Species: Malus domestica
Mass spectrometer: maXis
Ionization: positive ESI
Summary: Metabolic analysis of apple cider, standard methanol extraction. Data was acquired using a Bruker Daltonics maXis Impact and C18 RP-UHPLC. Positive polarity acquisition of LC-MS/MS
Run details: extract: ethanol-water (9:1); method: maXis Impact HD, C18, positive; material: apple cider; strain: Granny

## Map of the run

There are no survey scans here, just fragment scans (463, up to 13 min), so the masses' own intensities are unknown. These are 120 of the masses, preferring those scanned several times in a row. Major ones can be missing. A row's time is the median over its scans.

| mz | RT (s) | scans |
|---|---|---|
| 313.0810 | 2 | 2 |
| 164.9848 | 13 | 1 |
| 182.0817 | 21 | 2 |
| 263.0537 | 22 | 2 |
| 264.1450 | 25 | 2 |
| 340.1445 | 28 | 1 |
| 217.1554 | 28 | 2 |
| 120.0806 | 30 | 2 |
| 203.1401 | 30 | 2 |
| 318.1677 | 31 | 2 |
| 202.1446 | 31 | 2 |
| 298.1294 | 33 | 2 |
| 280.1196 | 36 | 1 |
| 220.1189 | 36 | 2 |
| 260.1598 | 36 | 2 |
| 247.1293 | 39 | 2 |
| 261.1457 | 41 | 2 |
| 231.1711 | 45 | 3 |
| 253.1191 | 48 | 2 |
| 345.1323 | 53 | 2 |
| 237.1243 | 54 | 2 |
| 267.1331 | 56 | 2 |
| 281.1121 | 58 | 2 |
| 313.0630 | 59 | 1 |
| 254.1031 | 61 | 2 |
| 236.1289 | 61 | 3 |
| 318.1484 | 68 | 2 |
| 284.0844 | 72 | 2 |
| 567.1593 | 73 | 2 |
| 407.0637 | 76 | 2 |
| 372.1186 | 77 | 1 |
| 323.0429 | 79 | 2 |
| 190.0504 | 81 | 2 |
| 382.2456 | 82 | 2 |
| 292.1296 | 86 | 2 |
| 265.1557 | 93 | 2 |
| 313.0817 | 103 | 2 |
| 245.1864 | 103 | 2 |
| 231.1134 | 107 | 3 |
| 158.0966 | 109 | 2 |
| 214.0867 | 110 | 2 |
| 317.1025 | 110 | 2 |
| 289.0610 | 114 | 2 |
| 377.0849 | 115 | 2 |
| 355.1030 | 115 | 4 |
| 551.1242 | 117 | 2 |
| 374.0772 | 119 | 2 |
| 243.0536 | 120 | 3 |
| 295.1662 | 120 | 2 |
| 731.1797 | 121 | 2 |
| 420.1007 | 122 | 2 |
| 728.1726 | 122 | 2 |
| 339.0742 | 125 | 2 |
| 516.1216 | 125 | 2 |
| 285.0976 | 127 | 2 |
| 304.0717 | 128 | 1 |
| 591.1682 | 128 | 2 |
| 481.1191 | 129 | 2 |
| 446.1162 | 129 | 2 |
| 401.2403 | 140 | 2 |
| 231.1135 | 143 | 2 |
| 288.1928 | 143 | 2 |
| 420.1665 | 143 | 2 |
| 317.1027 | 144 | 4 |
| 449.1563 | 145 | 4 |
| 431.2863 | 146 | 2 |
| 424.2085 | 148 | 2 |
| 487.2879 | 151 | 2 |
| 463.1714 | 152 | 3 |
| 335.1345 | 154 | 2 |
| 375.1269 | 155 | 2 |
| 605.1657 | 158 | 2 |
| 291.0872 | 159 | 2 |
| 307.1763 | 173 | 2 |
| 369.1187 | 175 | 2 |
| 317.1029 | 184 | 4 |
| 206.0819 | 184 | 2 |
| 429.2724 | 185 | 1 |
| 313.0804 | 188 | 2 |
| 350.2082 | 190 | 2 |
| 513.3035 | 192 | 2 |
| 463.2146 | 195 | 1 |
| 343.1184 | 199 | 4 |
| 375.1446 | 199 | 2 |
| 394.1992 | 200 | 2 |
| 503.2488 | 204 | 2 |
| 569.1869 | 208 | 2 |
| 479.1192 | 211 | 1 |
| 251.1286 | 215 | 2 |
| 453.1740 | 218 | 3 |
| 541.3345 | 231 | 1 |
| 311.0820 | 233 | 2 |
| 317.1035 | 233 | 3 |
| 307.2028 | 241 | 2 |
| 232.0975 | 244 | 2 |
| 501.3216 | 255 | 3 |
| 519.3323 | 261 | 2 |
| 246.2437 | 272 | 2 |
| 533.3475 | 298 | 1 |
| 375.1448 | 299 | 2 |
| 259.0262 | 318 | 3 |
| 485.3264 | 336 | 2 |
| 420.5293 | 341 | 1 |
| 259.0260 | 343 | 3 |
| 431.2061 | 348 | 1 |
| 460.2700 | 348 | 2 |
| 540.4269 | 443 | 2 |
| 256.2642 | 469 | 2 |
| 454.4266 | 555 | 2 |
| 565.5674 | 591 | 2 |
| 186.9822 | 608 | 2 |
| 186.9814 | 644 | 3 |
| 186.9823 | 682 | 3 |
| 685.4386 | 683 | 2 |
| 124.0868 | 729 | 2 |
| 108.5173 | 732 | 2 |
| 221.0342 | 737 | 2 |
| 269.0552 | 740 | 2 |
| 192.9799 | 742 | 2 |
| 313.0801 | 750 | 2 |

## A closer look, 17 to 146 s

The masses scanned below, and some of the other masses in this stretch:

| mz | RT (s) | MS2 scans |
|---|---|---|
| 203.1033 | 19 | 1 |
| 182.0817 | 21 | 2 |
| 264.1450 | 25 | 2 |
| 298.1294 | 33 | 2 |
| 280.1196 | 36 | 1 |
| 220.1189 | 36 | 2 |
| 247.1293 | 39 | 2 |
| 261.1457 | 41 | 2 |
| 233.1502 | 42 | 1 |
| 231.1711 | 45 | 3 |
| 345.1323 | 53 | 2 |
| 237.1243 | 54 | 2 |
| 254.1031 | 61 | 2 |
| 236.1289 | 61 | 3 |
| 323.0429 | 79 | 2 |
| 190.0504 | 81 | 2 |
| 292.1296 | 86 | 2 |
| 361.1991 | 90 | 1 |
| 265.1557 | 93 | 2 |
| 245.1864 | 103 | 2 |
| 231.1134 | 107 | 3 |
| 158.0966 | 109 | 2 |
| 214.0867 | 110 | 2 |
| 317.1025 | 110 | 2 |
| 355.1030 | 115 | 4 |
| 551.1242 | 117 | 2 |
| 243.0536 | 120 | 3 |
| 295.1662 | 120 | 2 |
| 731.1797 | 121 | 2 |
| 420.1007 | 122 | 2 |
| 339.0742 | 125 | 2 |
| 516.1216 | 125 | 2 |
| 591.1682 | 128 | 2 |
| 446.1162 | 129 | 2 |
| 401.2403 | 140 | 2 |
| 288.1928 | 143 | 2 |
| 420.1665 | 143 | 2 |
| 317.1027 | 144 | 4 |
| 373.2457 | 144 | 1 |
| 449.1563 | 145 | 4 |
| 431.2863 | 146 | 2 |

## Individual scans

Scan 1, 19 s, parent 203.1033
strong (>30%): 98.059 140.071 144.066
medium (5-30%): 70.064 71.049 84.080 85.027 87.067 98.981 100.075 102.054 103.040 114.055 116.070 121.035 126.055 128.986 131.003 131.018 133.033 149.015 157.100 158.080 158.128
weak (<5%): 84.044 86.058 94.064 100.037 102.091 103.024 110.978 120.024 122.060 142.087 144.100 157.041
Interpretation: Best ion formula, uncertain: C8H15N2O4+. This spectrum alone may not be enough to confirm it. (p = 0.67)

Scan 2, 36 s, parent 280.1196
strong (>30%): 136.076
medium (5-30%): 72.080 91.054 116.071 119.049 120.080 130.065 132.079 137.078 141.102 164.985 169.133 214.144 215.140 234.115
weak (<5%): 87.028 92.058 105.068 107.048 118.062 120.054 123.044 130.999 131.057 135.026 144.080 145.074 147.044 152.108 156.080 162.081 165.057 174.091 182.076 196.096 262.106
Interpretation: C14H18NO5+; most likely C14H17NO5 as [M+H]+. No structure assigned. (p = 0.74). Class: Carboxylic acids and derivatives.
Possible structures for C14H17NO5 [M+H]+ (probability): CC(=O)CCC(=O)NC(Cc1ccc(O)cc1)C(=O)O (in silico): 0.04; CC(C)C(=O)C(=O)NC(Cc1ccc(O)cc1)C(=O)O (in silico): 0.04; CCCC(=O)C(=O)NC(Cc1ccc(O)cc1)C(=O)O (in silico): 0.03; other: 0.89

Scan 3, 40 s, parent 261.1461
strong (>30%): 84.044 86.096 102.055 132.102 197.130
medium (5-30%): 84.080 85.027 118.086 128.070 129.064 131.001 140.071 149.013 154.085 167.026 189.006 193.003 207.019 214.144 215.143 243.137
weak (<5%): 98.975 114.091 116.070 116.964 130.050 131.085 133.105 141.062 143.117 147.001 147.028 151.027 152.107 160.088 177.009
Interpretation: C11H21N2O5+; most likely C11H20N2O5 as [M+H]+. No structure assigned. (p = 0.95). Class: Carboxylic acids and derivatives.
Possible structures for C11H20N2O5 [M+H]+ (probability): Glu-Leu, CC(C)CC(NC(=O)C(N)CCC(=O)O)C(=O)O: 0.50; glutamylisoleucine, CCC(C)C(NC(=O)C(N)CCC(=O)O)C(=O)O: 0.04; other: 0.46

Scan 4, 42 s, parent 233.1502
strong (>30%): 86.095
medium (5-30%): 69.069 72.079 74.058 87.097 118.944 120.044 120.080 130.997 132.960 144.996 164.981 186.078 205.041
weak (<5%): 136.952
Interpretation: C10H21N2O4+; most likely C10H20N2O4 as [M+H]+. No structure assigned. (p = 0.91) Class: Carboxylic acids and derivatives.

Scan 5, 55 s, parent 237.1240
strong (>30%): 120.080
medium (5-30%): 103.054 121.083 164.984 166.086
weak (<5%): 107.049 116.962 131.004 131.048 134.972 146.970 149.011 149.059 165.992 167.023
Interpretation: C12H17N2O3+; most likely C12H16N2O3 as [M+H]+. No structure assigned. (p = 0.94). Class: Carboxylic acids and derivatives.
Possible structures for C12H16N2O3 [M+H]+ (probability): 2-(ethylcarbamoylamino)-3-phenylpropanoic acid, CCNC(=O)NC(Cc1ccccc1)C(=O)O: 0.14; Ala-phe, CC(N)C(=O)NC(Cc1ccccc1)C(=O)O: 0.11; beta-Ala-Phe, NCCC(=O)NC(Cc1ccccc1)C(=O)O: 0.05; other: 0.70

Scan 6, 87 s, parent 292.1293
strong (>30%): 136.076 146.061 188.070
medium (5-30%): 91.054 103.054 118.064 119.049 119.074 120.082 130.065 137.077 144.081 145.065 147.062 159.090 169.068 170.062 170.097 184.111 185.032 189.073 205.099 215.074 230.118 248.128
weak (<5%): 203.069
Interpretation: The ion is C14H18N3O4+. (p = 0.99) Class: Carboxylic acids and derivatives.

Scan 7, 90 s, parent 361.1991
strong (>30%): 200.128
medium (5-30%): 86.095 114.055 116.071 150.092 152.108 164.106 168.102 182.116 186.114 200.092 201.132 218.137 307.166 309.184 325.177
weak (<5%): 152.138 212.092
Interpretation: The ion is C16H29N2O7+. (p = 0.93) Class: Carboxylic acids and derivatives.

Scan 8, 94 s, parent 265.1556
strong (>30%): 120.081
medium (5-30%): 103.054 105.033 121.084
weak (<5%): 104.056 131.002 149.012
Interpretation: C14H21N2O3+; most likely C14H20N2O3 as [M+H]+. No structure assigned. (p = 0.99) Class: Carboxylic acids and derivatives.

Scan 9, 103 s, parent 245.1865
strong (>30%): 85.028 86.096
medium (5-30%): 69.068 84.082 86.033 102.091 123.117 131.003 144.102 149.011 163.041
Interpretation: The ion is C12H25N2O3+. (p = 0.99)

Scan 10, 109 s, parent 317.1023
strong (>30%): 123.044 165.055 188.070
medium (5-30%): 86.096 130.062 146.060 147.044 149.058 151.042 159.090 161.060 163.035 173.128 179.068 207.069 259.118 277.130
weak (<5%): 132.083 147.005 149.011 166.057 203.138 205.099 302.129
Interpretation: The ion is C17H17O6+. (p = 0.98)

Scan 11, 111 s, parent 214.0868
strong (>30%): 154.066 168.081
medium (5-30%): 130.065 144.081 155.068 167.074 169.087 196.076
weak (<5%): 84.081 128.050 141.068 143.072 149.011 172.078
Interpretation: The ion is C13H12NO2+. Another ion of the same compound would help confirm this. (p = 0.98)

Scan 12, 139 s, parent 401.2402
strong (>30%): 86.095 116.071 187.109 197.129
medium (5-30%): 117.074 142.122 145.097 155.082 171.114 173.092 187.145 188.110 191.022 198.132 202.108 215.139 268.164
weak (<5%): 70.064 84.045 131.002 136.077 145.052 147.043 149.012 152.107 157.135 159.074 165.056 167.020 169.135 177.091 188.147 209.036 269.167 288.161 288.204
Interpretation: Low-mass fragments fit 173.092 C7H13N2O3+, 145.097 C6H13N2O2+, 116.071 C5H10NO2+.

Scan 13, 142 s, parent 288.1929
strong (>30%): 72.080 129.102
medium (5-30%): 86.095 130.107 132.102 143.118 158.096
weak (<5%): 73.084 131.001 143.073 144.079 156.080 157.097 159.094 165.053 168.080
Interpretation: C13H26N3O4+; most likely C13H25N3O4 as [M+H]+. No structure assigned. (p = 0.98). Class: Carboxylic acids and derivatives.
Possible structures for C13H25N3O4 [M+H]+ (probability): Gly-Val-Leu, CC(C)CC(NC(=O)C(NC(=O)CN)C(C)C)C(=O)O: 0.32; Gly-Val-Ile, CCC(C)C(NC(=O)C(NC(=O)CN)C(C)C)C(=O)O: 0.07; other: 0.61

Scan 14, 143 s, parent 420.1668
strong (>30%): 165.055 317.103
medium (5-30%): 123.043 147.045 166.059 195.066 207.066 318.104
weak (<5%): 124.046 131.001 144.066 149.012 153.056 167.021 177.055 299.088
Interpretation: The ion is C21H26NO8+. (p = 0.91)

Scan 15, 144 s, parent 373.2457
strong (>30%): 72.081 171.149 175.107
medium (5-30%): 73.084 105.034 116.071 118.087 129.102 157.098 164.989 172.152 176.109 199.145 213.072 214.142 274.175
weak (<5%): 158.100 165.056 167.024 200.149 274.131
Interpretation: C17H33N4O5+; most likely C17H32N4O5 as [M+H]+. No structure assigned. (p = 0.95). Class: Polypeptides.
Possible structures for C17H32N4O5 [M+H]+ (probability): CC(C)C(N)C(=O)NC(C(=O)NCC(=O)NC(C(=O)O)C(C)C)C(C)C (in silico): 0.17; other: 0.83

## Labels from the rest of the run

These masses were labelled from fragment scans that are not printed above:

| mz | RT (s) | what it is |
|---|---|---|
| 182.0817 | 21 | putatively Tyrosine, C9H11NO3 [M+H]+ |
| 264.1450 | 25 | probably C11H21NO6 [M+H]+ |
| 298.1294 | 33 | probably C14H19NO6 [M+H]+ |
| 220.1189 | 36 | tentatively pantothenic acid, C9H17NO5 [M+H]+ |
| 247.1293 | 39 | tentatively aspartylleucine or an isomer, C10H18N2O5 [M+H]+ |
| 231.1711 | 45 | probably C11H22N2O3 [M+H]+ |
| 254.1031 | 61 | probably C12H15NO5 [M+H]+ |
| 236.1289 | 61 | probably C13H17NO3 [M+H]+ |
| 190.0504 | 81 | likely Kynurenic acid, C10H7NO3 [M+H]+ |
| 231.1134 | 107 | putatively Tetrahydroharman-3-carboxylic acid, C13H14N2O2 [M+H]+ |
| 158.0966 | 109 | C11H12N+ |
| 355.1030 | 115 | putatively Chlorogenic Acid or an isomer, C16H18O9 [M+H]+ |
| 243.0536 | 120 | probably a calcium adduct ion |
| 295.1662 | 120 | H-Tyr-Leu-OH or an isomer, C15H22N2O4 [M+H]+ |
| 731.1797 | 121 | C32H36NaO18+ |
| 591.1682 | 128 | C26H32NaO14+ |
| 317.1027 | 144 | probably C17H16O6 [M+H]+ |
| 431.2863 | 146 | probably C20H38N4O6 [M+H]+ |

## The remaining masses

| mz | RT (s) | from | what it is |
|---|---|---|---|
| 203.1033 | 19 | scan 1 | tentatively C8H15N2O4+ |
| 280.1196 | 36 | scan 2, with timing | probably [M+H-H2O]+ of the molecule that gives 298.1294 (C14H19NO6) |
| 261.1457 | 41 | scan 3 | probably C11H20N2O5 [M+H]+ |
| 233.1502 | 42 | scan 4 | probably C10H20N2O4 [M+H]+ |
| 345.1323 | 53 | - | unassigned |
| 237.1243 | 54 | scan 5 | probably C12H16N2O3 [M+H]+ |
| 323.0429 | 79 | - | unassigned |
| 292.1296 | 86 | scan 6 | C14H18N3O4+ |
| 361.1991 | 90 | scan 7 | C16H29N2O7+ |
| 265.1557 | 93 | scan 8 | probably C14H20N2O3 [M+H]+ |
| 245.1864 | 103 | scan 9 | C12H25N2O3+ |
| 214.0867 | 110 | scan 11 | probably C13H12NO2+ |
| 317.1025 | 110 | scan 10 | C17H17O6+ |
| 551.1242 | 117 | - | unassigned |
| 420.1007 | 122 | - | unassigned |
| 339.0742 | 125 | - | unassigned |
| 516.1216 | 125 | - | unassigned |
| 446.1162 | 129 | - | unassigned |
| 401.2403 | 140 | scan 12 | unassigned |
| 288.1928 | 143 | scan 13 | probably C13H25N3O4 [M+H]+ |
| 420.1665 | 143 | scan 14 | C21H26NO8+ |
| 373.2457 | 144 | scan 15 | probably C17H32N4O5 [M+H]+ |
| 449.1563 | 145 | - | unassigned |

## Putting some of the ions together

- At 33 s, 2 masses probably come from one molecule, C14H19NO6: 298.1294 [M+H]+ and 280.1196 [M+H-H2O]+.